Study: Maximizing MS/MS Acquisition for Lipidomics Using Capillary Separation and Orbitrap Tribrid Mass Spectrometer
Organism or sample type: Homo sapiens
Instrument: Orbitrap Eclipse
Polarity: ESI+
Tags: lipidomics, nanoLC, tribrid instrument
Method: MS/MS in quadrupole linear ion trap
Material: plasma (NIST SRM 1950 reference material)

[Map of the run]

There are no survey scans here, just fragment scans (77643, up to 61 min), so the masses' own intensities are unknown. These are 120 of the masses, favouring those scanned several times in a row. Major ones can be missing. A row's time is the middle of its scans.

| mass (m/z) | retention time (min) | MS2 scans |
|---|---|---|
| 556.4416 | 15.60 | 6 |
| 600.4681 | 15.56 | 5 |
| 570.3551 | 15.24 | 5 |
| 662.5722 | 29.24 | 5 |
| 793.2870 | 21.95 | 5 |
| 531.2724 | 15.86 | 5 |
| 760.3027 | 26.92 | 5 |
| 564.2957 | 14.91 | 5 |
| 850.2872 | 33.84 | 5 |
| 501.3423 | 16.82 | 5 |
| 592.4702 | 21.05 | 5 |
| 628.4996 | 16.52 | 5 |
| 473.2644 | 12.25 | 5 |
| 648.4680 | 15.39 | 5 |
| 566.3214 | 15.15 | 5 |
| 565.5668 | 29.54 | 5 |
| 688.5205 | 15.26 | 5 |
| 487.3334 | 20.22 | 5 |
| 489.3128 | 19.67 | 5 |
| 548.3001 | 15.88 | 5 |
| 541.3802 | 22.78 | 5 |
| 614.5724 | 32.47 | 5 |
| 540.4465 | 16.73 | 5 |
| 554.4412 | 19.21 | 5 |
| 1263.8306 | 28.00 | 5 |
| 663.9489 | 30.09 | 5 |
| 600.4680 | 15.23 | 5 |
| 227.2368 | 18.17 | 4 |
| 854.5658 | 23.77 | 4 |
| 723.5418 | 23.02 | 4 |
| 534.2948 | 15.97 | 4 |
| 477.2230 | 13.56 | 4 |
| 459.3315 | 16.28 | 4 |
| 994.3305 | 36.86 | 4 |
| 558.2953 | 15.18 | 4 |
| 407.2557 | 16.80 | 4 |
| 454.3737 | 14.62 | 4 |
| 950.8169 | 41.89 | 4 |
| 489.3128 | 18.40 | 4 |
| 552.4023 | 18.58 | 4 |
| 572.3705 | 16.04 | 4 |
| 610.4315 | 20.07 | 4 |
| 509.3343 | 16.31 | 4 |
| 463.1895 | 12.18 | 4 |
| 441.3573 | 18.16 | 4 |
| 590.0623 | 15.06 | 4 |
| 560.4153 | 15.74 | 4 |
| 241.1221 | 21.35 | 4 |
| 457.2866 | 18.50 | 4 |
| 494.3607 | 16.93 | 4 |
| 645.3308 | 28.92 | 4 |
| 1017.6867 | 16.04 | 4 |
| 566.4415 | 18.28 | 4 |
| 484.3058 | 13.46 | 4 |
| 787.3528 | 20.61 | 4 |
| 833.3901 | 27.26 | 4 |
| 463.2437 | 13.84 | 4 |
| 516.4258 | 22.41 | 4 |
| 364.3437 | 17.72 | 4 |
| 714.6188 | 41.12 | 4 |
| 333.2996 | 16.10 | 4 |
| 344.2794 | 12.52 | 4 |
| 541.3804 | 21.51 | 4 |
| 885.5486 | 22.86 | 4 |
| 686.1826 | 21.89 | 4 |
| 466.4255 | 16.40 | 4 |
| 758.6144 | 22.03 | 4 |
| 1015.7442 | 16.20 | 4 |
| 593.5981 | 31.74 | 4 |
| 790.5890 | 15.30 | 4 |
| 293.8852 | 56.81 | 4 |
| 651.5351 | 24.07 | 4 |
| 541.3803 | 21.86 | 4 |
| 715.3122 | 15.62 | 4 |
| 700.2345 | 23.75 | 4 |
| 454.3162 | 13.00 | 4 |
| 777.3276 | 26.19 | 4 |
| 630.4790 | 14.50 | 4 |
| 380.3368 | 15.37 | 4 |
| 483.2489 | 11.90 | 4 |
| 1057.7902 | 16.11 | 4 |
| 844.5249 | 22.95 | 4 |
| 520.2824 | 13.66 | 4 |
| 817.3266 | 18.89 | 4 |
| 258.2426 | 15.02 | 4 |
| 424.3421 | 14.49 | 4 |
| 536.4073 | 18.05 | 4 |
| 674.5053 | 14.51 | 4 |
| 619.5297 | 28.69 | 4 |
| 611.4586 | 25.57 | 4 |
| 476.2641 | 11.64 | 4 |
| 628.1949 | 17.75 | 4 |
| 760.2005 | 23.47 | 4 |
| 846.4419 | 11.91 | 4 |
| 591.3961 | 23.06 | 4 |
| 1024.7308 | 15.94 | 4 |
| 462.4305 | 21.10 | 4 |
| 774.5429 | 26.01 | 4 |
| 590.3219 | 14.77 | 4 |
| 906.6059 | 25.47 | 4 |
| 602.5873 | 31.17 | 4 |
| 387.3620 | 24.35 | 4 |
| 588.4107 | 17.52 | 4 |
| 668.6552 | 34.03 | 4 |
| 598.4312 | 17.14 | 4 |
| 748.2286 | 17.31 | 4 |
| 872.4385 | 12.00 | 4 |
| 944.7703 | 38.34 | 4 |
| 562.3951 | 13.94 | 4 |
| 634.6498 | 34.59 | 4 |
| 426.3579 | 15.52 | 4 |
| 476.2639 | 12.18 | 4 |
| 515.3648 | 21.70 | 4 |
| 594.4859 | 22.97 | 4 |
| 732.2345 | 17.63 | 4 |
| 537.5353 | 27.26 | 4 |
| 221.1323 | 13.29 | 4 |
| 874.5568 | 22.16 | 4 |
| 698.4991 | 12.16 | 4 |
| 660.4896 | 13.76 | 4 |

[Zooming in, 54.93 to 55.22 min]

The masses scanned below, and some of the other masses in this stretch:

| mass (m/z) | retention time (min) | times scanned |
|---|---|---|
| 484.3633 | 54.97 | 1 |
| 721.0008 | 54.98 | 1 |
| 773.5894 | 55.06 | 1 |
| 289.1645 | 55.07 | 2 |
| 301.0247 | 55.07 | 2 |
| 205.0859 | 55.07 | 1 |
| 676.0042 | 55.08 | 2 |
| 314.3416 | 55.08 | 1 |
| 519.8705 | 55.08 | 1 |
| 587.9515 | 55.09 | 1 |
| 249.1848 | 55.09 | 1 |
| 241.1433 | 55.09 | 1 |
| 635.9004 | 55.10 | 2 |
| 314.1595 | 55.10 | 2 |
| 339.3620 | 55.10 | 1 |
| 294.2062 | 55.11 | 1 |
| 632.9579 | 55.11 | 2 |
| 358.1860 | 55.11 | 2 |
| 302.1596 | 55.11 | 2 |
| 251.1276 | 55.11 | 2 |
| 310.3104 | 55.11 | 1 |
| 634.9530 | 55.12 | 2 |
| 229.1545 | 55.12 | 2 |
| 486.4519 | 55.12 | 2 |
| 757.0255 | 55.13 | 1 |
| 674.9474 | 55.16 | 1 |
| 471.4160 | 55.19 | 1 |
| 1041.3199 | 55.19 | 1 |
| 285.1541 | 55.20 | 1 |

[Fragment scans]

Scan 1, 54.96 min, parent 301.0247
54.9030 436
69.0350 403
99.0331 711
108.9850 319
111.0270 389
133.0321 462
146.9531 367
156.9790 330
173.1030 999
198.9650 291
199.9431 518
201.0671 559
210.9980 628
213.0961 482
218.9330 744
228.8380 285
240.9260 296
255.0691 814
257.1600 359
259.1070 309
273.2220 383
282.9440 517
No annotation.

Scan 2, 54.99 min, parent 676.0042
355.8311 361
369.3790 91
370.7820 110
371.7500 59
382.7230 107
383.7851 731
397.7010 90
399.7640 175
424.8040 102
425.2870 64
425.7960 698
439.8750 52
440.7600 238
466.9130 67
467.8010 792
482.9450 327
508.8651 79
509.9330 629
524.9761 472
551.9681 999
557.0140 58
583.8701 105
Likely inorganic or metal-containing ion.

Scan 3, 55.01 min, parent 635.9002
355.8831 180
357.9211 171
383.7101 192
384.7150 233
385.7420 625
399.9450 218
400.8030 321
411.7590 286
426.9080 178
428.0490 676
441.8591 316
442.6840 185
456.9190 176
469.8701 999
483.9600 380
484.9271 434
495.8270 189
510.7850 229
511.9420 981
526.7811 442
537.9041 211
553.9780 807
Likely inorganic or metal-containing ion.

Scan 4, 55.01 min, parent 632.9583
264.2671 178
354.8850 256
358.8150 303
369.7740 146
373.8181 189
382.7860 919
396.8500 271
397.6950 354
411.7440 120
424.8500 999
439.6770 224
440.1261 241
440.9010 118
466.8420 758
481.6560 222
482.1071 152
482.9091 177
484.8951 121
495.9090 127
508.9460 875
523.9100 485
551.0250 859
Likely inorganic or metal-containing ion.

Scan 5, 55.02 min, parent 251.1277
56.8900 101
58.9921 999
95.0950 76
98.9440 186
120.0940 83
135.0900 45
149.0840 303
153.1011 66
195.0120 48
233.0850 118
Best ion formula, uncertain: C14H19O4+. This scan alone may not settle the call. Much of the strong signal is not assigned to this ion.

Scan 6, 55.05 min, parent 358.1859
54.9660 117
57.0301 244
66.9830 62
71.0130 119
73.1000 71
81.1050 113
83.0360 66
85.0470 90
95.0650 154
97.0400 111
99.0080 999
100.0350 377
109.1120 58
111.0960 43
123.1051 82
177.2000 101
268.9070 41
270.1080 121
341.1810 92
Best ion formula, uncertain: C17H28NO7+.
Assigned peaks: 71.0130 C3H3O2+; 73.1000 C5H13+; 99.0080 C4H3O3+; 270.1080 C13H18O6+•

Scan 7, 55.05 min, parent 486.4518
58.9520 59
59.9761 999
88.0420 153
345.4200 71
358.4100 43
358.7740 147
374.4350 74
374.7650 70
Best ion formula, uncertain: C29H60NO4+. Much of the strong signal is not assigned to this ion.

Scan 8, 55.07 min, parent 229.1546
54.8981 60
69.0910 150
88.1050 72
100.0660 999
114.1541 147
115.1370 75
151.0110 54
Best ion formula, uncertain: C11H21N2O3+. This scan alone may not settle the call. Much of the strong signal is not assigned to this ion.

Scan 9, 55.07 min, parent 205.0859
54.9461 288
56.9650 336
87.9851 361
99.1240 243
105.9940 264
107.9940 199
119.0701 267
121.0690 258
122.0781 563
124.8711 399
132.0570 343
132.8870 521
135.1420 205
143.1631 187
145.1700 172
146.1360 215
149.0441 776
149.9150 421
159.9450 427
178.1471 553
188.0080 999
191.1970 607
Best ion formula, uncertain: C12H13O3+. Much of the strong signal is not assigned to this ion.

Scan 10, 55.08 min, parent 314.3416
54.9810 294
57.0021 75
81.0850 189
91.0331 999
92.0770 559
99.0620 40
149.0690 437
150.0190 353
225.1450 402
Best ion formula, uncertain: C20H44NO+. Much of the strong signal is not assigned to this ion.

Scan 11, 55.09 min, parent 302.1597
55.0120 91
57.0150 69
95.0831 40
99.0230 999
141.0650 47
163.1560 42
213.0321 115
Best ion formula, uncertain: C14H24NO6+. This scan alone may not settle the call.

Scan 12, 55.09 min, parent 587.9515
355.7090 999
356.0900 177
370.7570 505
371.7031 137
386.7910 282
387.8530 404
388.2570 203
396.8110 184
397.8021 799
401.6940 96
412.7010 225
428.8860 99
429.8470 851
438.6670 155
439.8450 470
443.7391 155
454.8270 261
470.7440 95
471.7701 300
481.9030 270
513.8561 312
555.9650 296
Likely inorganic or metal-containing ion.

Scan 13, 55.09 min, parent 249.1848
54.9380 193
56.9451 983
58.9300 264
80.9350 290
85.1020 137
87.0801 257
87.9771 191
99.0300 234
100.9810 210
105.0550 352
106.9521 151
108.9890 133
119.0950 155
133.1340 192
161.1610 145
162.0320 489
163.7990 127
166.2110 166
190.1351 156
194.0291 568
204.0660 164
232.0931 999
Unknown.

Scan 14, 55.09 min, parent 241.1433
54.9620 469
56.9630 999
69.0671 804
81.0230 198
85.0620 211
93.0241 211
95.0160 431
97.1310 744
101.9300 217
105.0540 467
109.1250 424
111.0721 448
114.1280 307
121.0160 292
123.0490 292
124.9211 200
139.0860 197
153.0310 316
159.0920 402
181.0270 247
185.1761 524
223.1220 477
Unknown.

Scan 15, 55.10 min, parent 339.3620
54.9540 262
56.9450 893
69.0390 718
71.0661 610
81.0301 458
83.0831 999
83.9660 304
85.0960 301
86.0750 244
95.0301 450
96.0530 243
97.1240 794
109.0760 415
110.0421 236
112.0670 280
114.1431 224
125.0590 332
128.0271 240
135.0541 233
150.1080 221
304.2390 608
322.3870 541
No confident match or formula.

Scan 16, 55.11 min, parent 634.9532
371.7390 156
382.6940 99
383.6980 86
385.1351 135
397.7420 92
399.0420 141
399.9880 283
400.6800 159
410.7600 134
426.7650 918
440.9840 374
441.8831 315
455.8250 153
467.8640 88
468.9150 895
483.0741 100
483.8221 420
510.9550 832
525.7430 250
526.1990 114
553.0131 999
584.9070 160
Likely inorganic or metal-containing ion.

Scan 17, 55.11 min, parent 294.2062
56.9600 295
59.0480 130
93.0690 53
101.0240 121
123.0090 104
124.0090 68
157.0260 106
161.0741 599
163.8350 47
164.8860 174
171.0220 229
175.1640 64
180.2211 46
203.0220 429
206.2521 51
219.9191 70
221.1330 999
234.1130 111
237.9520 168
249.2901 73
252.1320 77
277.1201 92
Best ion formula, uncertain: C17H28NO3+. Much of the strong signal is not assigned to this ion.

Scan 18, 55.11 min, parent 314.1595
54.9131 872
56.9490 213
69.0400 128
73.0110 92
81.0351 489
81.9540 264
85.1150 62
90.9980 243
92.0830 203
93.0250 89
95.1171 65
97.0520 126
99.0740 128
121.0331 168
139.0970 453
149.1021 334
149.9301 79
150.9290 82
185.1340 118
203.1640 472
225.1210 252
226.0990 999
Best ion formula, uncertain: C15H24NO6+. Much of the strong signal is not assigned to this ion.

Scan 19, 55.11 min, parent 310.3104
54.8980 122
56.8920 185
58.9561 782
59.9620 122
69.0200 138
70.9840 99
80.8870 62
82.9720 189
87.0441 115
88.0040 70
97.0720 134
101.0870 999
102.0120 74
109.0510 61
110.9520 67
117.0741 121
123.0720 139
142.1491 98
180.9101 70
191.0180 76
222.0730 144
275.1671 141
Best ion formula, uncertain: C20H40NO+. Much of the strong signal is not assigned to this ion.

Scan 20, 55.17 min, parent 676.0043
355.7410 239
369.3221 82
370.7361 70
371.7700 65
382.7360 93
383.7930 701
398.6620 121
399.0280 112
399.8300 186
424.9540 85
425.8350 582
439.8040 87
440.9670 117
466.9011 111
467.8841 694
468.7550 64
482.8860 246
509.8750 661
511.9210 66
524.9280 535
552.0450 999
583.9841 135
Likely inorganic or metal-containing ion.

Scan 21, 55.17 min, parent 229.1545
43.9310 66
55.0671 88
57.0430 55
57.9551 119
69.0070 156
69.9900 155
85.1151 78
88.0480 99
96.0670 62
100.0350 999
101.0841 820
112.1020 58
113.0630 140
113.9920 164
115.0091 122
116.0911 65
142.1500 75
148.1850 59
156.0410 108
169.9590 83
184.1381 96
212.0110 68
Best ion formula, uncertain: C11H21N2O3+. This scan alone may not settle the call. Much of the strong signal is not assigned to this ion.

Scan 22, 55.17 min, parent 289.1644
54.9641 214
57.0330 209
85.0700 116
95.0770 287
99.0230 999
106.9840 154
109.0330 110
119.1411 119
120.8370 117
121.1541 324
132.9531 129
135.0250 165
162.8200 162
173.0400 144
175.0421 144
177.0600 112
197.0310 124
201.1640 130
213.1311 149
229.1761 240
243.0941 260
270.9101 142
No annotation.

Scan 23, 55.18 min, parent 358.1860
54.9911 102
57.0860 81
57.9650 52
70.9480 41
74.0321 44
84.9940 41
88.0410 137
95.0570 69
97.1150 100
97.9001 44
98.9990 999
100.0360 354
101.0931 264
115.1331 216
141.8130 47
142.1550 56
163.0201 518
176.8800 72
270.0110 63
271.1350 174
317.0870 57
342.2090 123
Best ion formula, uncertain: C17H28NO7+. This scan alone may not settle the call. Much of the strong signal is not assigned to this ion.

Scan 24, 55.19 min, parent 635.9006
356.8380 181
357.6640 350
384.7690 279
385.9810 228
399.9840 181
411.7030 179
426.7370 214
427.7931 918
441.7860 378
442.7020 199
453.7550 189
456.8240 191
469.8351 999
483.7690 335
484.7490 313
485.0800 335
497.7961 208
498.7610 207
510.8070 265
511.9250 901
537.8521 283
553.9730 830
Likely inorganic or metal-containing ion.

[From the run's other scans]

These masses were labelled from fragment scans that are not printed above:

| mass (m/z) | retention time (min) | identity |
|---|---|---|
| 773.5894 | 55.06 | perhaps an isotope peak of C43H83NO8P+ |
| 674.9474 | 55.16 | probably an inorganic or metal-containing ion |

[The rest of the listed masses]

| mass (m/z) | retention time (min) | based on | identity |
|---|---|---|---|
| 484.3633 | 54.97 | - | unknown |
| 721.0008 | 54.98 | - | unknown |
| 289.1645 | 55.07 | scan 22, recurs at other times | unknown (perhaps background, or a peak's tail) |
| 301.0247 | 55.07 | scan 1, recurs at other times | unknown (perhaps background, or a peak's tail) |
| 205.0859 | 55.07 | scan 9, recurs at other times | tentatively C12H13O3+ (the spectrum may be mixed) (perhaps background, or a peak's tail) |
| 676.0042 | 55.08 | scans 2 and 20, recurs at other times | probably an inorganic or metal-containing ion (perhaps background, or a peak's tail) |
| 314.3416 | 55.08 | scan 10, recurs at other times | tentatively C20H44NO+ (the spectrum may be mixed) (perhaps background, or a peak's tail) |
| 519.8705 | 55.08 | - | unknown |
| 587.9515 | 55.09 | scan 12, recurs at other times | probably an inorganic or metal-containing ion (perhaps background, or a peak's tail) |
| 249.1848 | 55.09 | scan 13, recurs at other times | unknown (perhaps background, or a peak's tail) |
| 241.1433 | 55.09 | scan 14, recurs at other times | unknown (perhaps background, or a peak's tail) |
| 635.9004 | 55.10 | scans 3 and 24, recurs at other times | probably an inorganic or metal-containing ion (perhaps background, or a peak's tail) |
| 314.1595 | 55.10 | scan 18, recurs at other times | tentatively C15H24NO6+ (the spectrum may be mixed) (perhaps background, or a peak's tail) |
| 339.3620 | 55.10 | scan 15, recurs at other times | unknown (perhaps background, or a peak's tail) |
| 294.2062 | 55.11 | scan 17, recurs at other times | tentatively C17H28NO3+ (the spectrum may be mixed) (perhaps background, or a peak's tail) |
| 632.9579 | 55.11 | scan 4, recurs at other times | probably an inorganic or metal-containing ion (perhaps background, or a peak's tail) |
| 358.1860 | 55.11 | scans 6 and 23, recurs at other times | tentatively C17H28NO7+ (perhaps background, or a peak's tail) |
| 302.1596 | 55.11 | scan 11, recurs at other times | tentatively C14H24NO6+ (perhaps background, or a peak's tail) |
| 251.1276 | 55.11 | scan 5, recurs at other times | tentatively C14H19O4+ (the spectrum may be mixed) (perhaps background, or a peak's tail) |
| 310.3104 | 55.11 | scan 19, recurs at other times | tentatively C20H40NO+ (the spectrum may be mixed) (perhaps background, or a peak's tail) |
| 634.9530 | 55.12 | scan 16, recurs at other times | probably an inorganic or metal-containing ion (perhaps background, or a peak's tail) |
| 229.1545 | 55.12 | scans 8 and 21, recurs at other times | tentatively C11H21N2O3+ (the spectrum may be mixed) (perhaps background, or a peak's tail) |
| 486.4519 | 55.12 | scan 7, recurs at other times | tentatively C29H60NO4+ (the spectrum may be mixed) (perhaps background, or a peak's tail) |
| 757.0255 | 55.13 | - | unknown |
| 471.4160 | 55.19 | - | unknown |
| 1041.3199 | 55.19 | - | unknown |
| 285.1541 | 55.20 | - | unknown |